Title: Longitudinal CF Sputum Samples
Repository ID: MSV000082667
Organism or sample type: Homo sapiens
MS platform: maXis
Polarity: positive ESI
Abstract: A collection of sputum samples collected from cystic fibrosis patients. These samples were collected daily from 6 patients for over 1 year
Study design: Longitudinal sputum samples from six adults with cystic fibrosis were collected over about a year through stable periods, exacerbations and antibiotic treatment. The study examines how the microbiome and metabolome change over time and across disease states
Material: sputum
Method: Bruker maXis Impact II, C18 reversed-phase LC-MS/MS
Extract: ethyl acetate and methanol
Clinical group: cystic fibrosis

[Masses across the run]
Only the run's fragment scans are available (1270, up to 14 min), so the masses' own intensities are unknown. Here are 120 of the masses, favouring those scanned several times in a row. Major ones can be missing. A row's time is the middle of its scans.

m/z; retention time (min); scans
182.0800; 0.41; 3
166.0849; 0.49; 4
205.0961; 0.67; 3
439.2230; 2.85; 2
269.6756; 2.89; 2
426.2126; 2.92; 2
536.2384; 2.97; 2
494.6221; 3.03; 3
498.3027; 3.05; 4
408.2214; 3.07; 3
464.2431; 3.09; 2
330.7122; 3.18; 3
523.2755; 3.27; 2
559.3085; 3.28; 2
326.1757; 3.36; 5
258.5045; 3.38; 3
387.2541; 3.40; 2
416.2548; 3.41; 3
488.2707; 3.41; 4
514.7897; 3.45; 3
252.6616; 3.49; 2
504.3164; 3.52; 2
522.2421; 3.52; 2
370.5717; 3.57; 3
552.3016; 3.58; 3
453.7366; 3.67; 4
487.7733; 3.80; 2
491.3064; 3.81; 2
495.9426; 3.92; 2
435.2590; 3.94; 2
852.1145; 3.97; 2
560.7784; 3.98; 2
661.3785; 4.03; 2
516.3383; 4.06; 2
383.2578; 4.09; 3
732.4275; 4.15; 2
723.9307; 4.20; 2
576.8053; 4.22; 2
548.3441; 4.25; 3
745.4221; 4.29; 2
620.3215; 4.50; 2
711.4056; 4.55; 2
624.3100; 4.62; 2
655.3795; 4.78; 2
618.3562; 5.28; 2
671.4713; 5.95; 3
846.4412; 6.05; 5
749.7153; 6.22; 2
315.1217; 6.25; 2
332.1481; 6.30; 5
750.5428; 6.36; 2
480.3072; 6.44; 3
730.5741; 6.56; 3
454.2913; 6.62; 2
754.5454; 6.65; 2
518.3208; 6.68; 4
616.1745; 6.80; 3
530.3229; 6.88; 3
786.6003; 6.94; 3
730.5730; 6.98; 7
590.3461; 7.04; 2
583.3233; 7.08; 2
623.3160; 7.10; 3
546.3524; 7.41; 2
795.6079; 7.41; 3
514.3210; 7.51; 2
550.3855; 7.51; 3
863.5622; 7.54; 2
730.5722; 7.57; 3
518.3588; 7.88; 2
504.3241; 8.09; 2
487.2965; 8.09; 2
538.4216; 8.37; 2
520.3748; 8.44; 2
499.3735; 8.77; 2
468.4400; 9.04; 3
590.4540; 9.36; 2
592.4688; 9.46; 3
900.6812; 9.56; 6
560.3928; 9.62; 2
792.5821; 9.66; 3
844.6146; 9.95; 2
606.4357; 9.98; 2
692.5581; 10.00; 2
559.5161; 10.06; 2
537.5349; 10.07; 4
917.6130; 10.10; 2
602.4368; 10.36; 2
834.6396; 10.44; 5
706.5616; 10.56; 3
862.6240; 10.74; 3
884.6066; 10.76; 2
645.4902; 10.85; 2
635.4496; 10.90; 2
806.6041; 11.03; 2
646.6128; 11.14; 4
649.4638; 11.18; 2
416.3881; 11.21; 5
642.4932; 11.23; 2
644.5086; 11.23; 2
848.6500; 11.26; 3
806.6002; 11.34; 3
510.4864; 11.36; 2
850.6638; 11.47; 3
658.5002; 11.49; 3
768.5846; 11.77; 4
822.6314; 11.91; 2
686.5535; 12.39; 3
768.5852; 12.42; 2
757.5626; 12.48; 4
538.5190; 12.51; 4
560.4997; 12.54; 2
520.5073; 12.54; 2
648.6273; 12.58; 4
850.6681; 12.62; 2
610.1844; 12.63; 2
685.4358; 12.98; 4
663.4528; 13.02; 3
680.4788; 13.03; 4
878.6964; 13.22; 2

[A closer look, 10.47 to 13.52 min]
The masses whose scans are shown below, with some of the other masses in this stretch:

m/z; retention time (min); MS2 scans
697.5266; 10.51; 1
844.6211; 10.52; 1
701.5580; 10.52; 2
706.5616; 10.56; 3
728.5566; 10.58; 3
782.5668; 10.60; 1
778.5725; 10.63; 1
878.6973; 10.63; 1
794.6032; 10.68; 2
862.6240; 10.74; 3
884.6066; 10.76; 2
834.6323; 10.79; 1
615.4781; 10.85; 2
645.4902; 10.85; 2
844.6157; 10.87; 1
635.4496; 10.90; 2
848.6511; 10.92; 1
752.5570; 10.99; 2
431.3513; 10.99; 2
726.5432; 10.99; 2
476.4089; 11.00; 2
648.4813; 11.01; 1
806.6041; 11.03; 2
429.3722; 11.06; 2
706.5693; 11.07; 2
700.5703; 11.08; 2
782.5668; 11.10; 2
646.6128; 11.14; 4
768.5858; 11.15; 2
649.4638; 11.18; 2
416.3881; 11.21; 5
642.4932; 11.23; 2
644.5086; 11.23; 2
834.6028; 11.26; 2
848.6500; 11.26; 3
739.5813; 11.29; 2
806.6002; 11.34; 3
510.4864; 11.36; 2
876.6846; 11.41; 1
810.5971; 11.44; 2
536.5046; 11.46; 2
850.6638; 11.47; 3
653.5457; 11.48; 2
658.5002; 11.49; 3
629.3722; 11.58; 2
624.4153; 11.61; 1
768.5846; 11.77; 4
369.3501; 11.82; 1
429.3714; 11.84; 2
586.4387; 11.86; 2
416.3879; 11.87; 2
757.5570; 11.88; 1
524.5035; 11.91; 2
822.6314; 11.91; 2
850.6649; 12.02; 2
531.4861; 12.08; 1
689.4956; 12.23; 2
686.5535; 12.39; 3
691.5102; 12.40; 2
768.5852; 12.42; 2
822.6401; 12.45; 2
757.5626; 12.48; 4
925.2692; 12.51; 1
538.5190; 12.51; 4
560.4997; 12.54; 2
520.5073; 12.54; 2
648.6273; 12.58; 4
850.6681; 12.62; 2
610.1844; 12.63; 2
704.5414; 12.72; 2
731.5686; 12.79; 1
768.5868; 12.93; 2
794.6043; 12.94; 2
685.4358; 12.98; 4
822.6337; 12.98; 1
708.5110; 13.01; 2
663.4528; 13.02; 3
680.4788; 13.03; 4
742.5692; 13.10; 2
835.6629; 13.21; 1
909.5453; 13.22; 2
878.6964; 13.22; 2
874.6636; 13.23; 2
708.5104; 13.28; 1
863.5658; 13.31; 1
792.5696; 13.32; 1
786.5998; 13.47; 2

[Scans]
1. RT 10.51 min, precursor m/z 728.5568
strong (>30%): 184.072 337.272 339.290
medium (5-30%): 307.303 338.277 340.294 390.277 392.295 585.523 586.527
Ion formula C41H79NO7P+; adduct and structure open. Confidence 1.00.
Peaks:
- m/z 337.272 C21H37O3+
- m/z 339.290 C24H37N+•
- m/z 390.277 C27H36NO+
- m/z 585.523 C39H69O3+

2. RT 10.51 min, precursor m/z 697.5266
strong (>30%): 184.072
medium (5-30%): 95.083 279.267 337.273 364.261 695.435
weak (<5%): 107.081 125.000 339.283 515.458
Ion formula probably C37H75N2NaO6P+. A better scan would help confirm this. Confidence 0.71.
Peaks:
- m/z 279.267 C19H35O+
- m/z 339.283 C19H40NaO3+

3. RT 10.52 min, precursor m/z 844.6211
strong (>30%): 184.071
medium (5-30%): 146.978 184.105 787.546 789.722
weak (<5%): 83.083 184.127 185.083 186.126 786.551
Ion formula probably C48H88NNaO7P+. Confidence 0.52.
Peaks:
- m/z 787.546 C44H79NNaO7P+•

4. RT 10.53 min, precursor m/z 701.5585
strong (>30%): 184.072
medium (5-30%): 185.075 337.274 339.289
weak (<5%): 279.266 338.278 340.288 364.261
[M+H]+ of SM 34:2;O2, C39H77N2O6P (rule-based lipid annotation).

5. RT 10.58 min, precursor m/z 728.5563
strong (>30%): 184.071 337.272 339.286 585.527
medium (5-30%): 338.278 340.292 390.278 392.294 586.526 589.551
Ion formula C41H79NO7P+; adduct and structure open. Confidence 1.00. Likely class: Glycerophospholipids.
Peaks:
- m/z 337.272 C21H37O3+
- m/z 339.286 C21H39O3+
- m/z 390.278 C27H36NO+
- m/z 392.294 C27H38NO+
- m/z 586.526 C35H73NO3P+
- m/z 589.551 C39H73O3+

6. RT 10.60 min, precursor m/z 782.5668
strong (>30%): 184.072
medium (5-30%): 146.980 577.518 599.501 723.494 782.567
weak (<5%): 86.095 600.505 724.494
Ion formula C42H82NNaO8P+; adduct and structure open. Confidence 0.97. Likely class: Glycerophospholipids.
Peaks:
- m/z 146.980 C2H5NaO4P+
- m/z 599.501 C39H67O4+
- m/z 782.567 C42H82NNaO8P+ (precursor)

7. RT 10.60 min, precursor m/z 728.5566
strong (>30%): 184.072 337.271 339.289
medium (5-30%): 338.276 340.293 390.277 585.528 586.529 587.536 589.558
Ion formula C41H79NO7P+; adduct and structure open. Confidence 0.98.
Peaks:
- m/z 337.271 C21H37O3+
- m/z 339.289 C21H39O3+
- m/z 390.277 C27H36NO+
- m/z 586.529 C35H73NO3P+
- m/z 587.536 C39H71O3+

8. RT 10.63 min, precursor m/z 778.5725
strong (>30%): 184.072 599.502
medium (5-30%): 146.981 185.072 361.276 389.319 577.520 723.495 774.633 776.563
C45H81NO7P+; most likely C45H80NO7P as [M+H]+. No structure assigned. Confidence 0.73.
Peaks:
- m/z 389.319 C29H41+
- m/z 577.520 C40H67NO+•

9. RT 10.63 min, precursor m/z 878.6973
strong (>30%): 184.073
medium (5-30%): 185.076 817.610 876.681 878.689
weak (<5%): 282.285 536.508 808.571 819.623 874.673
C52H97NO7P+; most likely C52H96NO7P as [M+H]+. No structure assigned. A better scan would help confirm this. Confidence 0.92.

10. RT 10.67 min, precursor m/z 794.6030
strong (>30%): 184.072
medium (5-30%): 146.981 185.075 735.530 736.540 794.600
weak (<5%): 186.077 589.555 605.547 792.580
Tentatively the lipid PC O-38:5 (C46H84NO7P, [M+H]+). A better scan would help confirm this. Confidence 0.64.
Peaks:
- m/z 735.530 C43H76O7P+ loss of C3H9N
- m/z 794.600 C46H85NO7P+ (precursor)

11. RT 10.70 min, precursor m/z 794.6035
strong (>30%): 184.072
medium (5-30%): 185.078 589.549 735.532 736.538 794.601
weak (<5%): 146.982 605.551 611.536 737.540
Tentatively the lipid PC O-38:5 (C46H84NO7P, [M+H]+). A better scan would help confirm this. Confidence 0.69.
Peaks:
- m/z 589.549 C39H73O3+
- m/z 794.601 C46H85NO7P+ (precursor)

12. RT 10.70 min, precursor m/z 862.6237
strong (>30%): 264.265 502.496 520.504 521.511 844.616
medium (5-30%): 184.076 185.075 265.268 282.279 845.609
Ion formula C46H88NO13+; adduct and structure open. A better scan would help confirm this.

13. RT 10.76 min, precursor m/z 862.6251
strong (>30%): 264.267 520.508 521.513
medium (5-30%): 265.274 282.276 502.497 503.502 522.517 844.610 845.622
Lipid Hex2Cer 18:1;O2/16:0 (C46H87NO13, [M+H]+), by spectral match.
Peaks:
- m/z 264.267 C18H34N+
- m/z 282.276 C18H36NO+
- m/z 502.497 C34H64NO+
- m/z 520.508 C34H66NO2+

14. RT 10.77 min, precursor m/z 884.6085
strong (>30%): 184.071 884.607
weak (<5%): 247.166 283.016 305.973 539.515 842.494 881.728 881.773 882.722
Comes out with scan 13, and the two masses fit one molecule, C46H87NO13, as [M+H]+ there and [M+Na]+ here. From this scan alone: Tentatively the lipid PC 44:9 (C52H86NO8P, [M+H]+). A better scan would help confirm this. Confidence 0.54.
Peaks:
- m/z 539.515 C38H67O+
- m/z 884.607 C52H87NO8P+ (precursor)

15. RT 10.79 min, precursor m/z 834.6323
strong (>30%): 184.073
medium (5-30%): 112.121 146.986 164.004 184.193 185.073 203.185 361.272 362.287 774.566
Ion formula probably C49H89NO7P+. A better scan would help confirm this. Confidence 0.76.
Peaks:
- m/z 361.272 C23H37O3+

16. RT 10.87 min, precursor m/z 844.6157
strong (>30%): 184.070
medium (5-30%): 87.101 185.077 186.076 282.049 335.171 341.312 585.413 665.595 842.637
Ion formula probably C50H87NO7P+. A better scan would help confirm this.

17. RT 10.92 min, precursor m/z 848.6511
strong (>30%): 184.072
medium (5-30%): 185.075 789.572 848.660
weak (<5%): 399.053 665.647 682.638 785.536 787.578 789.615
C50H91NO7P+; most likely C50H90NO7P as [M+H]+. No structure assigned. Confidence 0.78.
Peaks:
- m/z 789.572 C47H82O7P+ loss of C3H9N

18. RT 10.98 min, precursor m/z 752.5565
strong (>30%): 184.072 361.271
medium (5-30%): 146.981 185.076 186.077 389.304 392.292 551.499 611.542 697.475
Ion formula C43H79NO7P+; adduct and structure open. Confidence 0.98.
Peaks:
- m/z 361.271 C23H37O3+
- m/z 389.304 C25H41O3+
- m/z 551.499 C35H67O4+

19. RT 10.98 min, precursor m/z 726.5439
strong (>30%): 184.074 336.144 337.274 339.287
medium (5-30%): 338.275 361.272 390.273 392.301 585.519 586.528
Ion formula probably C41H77NO7P+. Confidence 0.75.
Peaks:
- m/z 339.287 C21H39O3+
- m/z 361.272 C23H37O3+
- m/z 390.273 C20H41NO4P+
- m/z 585.519 C39H69O3+
- m/z 586.528 C35H73NO3P+

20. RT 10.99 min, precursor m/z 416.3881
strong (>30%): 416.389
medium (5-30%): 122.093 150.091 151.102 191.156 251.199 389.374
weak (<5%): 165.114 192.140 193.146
Ion formula probably C28H50NO+. Confidence 0.68.
Peaks:
- m/z 150.091 C9H12NO+
- m/z 165.114 C10H15NO+•
- m/z 193.146 C12H19NO+•
- m/z 389.374 C27H49O+ loss of HCN
- m/z 416.389 C28H50NO+ (precursor)
Possible structures for C28H49NO [M+H]+ (probability):
- Cc1c(N)cc2c(c1C)OC(C)(CCCC(C)CCCC(C)CCCC(C)C)CC2 (0.20)
- Cc1cc2c(c(C)c1O)CCC(C)(CCCC(C)CCCC(C)CCCC(C)C)N2 (0.05)
- Cc1cc(N)c(C)c2c1OC(C)(CCCC(C)CCCC(C)CCCC(C)C)CC2 (0.04)
- not listed (0.71)

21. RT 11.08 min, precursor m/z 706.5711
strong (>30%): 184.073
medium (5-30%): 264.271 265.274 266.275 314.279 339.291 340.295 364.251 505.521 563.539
Lipid: PC O-31:0 (C39H80NO7P, [M+H]+).
Peaks:
- m/z 339.291 C24H37N+•
- m/z 563.539 C37H71O3+

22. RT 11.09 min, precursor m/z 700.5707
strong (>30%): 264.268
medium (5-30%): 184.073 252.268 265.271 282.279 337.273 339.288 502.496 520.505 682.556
Lipid: HexCer 18:1;O2/16:0 (C40H77NO8, [M+H]+).
Peaks:
- m/z 264.268 C18H34N+
- m/z 282.279 C18H36NO+
- m/z 337.273 C21H37O3+
- m/z 339.288 C21H39O3+
- m/z 502.496 C34H64NO+
- m/z 520.505 C34H66NO2+
- m/z 682.556 C40H76NO7+ loss of H2O

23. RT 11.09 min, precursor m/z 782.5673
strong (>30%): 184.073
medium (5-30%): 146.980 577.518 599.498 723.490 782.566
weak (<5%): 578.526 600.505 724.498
Ion formula C42H82NNaO8P+; adduct and structure open. Confidence 0.97.
Peaks:
- m/z 146.980 C2H5NaO4P+
- m/z 723.490 C39H73NaO8P+ loss of C3H9N
- m/z 782.566 C42H82NNaO8P+ (precursor)

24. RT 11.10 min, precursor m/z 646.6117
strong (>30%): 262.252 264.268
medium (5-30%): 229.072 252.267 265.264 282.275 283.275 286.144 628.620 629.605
Level 3: Cer 42:3;O2 | C42H79NO3 | [M+H]+.
Peaks:
- m/z 252.267 C17H34N+
- m/z 262.252 C18H32N+
- m/z 264.268 C18H34N+
- m/z 629.605 C42H79NO2+•

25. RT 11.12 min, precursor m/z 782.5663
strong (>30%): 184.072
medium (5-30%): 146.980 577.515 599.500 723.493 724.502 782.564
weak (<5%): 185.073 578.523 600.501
Ion formula C42H82NNaO8P+; adduct and structure open. Confidence 0.97.
Peaks:
- m/z 146.980 C2H5NaO4P+
- m/z 723.493 C39H73NaO8P+ loss of C3H9N
- m/z 782.564 C42H82NNaO8P+ (precursor)

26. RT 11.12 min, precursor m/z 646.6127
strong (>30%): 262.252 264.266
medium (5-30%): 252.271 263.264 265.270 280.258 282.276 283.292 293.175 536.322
ceramide; Cer 42:3;O2; C42H79NO3; [M+H]+.
Peaks:
- m/z 262.252 C18H32N+
- m/z 264.266 C18H34N+
- m/z 282.276 C18H36NO+

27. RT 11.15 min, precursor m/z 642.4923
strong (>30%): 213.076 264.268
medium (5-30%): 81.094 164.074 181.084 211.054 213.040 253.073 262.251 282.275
hexosylceramide; HexCer 30:2;O2; C36H67NO8; [M+H]+. Only the total of carbons and double bonds is known.
Peaks:
- m/z 181.084 C10H13O3+
- m/z 213.076 C10H13O5+
- m/z 262.251 C18H32N+
- m/z 264.268 C18H34N+

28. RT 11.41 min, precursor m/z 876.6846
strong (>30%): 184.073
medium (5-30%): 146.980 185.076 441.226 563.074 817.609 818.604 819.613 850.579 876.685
[M+H]+ of PC O-44:6, C52H94NO7P. A better scan would help confirm this. Confidence 0.93.
Peaks:
- m/z 817.609 C49H86O7P+ loss of C3H9N
- m/z 818.604 C48H85NO7P+ loss of C4H10
- m/z 819.613 C48H86NO7P+•
- m/z 876.685 C52H95NO7P+ (precursor)

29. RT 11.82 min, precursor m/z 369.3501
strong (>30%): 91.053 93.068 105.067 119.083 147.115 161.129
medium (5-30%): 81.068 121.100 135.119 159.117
Ion formula C27H45+; adduct and structure open.

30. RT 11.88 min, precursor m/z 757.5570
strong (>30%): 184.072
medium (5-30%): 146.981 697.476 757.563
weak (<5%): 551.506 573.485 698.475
Tentatively the lipid PC 34:3 (C42H78NO8P, [M+H]+). The selected precursor is its M+1 isotope peak. Confidence 0.50.

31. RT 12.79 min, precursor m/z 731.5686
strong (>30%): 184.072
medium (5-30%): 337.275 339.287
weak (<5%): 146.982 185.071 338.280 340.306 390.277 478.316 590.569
Ion formula probably C40H80N2O7P+. Another ion of the same compound would help confirm this. Confidence 0.74.
Peaks:
- m/z 339.287 C21H39O3+

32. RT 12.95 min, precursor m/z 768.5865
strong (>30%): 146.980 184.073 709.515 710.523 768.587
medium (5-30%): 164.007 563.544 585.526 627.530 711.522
Tentatively the lipid PC O-36:4 (C44H82NO7P, [M+H]+). A better scan would help confirm this. Confidence 0.69.
Peaks:
- m/z 627.530 C41H71O4+
- m/z 709.515 C41H74O7P+ loss of C3H9N
- m/z 710.523 C41H75O7P+•
- m/z 768.587 C44H83NO7P+ (precursor)

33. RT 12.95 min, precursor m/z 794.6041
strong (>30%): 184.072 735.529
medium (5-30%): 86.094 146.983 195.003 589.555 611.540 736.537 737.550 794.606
C46H85NO7P+; most likely C46H84NO7P as [M+H]+. No structure assigned. Confidence 0.77. Likely class: Glycerophospholipids. A better scan would help confirm this.
Peaks:
- m/z 146.983 C4H4O4P+
- m/z 195.003 C5H8O6P+
- m/z 735.529 C43H76O7P+ loss of C3H9N
- m/z 736.537 C43H77O7P+•
- m/z 794.606 C46H85NO7P+ (precursor)

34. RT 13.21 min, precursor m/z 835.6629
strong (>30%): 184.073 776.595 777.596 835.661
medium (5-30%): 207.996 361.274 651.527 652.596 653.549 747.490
Ion formula C47H93N2NaO6P+; adduct and structure open. Confidence 0.93. Likely class: Sphingolipids.
Peaks:
- m/z 207.996 C3H8NNaO6P+
- m/z 835.661 C47H93N2NaO6P+ (precursor)

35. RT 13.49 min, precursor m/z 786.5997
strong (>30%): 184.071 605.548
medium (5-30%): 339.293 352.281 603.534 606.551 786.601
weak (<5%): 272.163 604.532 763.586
Ion formula C44H85NO8P+; adduct and structure open. A better scan would help confirm this. Confidence 0.96.
Peaks:
- m/z 352.281 C21H38NO3+
- m/z 605.548 C39H73O4+
- m/z 786.601 C44H85NO8P+ (precursor)

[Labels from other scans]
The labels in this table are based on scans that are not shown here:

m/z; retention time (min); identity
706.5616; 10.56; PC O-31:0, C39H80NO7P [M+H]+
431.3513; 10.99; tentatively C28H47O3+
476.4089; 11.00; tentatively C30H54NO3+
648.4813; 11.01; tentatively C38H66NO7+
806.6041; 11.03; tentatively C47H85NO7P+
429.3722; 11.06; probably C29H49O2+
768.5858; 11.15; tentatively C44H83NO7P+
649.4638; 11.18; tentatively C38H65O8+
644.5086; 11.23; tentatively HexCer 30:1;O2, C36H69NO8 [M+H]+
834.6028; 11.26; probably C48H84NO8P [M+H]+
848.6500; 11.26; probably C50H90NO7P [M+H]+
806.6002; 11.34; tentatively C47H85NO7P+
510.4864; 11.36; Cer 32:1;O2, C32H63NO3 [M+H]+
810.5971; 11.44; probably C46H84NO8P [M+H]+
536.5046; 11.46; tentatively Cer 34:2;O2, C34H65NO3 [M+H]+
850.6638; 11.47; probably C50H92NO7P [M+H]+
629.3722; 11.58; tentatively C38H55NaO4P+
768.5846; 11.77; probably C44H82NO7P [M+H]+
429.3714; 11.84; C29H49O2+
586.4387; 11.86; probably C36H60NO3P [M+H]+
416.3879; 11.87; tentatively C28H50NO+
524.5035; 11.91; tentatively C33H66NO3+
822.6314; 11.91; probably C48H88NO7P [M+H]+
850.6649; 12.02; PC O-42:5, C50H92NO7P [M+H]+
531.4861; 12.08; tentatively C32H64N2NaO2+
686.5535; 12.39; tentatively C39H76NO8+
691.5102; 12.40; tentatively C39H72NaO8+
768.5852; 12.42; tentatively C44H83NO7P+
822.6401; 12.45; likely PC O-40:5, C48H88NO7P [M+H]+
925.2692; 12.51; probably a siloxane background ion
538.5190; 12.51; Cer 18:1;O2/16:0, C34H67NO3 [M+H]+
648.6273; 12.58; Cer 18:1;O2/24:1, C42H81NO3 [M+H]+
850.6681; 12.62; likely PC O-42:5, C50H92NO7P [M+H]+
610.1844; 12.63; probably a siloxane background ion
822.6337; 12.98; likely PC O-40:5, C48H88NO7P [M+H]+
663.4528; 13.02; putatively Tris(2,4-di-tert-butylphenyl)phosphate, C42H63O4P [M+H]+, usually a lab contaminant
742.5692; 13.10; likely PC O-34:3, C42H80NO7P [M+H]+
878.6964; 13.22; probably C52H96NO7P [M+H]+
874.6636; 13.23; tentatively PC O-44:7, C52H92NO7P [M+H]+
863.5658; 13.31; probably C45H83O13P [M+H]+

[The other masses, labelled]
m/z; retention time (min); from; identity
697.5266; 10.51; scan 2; tentatively C37H75N2NaO6P+
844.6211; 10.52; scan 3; tentatively C48H88NNaO7P+
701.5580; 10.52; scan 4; SM 34:2;O2, C39H77N2O6P [M+H]+
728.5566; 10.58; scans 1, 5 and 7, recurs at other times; C41H79NO7P+ (perhaps background, or a peak's tail)
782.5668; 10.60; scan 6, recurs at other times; C42H82NNaO8P+ (perhaps background, or a peak's tail)
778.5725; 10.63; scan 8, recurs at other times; probably C45H80NO7P [M+H]+ (perhaps background, or a peak's tail)
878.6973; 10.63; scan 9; probably C52H96NO7P [M+H]+
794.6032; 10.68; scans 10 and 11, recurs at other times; tentatively PC O-38:5, C46H84NO7P [M+H]+ (perhaps background, or a peak's tail)
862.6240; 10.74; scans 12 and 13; putatively Hex2Cer 18:1;O2/16:0, C46H87NO13 [M+H]+
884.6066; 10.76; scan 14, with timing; tentatively PC 44:9, C52H86NO8P [M+H]+, though it may just be [M+Na]+ of the molecule that gives 862.6240 (putatively Hex2Cer 18:1;O2/16:0)
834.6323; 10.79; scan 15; tentatively C49H89NO7P+
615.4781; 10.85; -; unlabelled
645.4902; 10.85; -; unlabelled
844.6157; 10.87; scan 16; tentatively C50H87NO7P+
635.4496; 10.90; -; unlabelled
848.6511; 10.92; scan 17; probably C50H90NO7P [M+H]+
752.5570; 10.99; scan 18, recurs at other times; C43H79NO7P+ (perhaps background, or a peak's tail)
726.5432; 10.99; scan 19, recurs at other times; tentatively C41H77NO7P+ (perhaps background, or a peak's tail)
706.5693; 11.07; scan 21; PC O-31:0, C39H80NO7P [M+H]+
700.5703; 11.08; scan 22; HexCer 18:1;O2/16:0, C40H77NO8 [M+H]+
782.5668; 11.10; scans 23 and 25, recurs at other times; C42H82NNaO8P+ (perhaps background, or a peak's tail)
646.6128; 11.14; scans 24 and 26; Cer 42:3;O2, C42H79NO3 [M+H]+
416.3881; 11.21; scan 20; tentatively C28H50NO+
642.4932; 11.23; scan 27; HexCer 30:2;O2, C36H67NO8 [M+H]+
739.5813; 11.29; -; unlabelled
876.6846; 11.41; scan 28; likely PC O-44:6, C52H94NO7P [M+H]+
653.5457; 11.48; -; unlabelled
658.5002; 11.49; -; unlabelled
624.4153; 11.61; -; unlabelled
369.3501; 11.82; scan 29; probably C27H45+
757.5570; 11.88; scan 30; perhaps an isotope peak of C42H79NO8P+
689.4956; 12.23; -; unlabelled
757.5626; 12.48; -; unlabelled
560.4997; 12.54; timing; probably [M+Na]+ of the molecule that gives 538.5190 (Cer 18:1;O2/16:0)
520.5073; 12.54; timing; probably [M+H-H2O]+ of the molecule that gives 538.5190 (Cer 18:1;O2/16:0)
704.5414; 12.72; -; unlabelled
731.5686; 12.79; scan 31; tentatively C40H80N2O7P+
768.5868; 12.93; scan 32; tentatively PC O-36:4, C44H82NO7P [M+H]+
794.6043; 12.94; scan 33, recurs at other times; probably C46H84NO7P [M+H]+ (perhaps background, or a peak's tail)
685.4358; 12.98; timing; probably [M+Na]+ of the molecule that gives 663.4528 (putatively Tris(2,4-di-tert-butylphenyl)phosphate), usually a lab contaminant
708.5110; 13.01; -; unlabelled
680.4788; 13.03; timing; probably [M+NH4]+ of the molecule that gives 663.4528 (putatively Tris(2,4-di-tert-butylphenyl)phosphate), usually a lab contaminant
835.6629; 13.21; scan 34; C47H93N2NaO6P+
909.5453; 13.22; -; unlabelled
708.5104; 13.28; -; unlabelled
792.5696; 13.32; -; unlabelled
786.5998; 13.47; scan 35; probably C44H85NO8P+

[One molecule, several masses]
- At 12.51 min, 3 masses probably come from one molecule, Cer 18:1;O2/16:0 (C34H67NO3): 538.5190 [M+H]+, 560.4997 [M+Na]+ and 520.5073 [M+H-H2O]+.
- At 13.02 min, 3 masses probably come from one molecule, putatively Tris(2,4-di-tert-butylphenyl)phosphate (C42H63O4P), usually a lab contaminant: 663.4528 [M+H]+, 685.4358 [M+Na]+ and 680.4788 [M+NH4]+.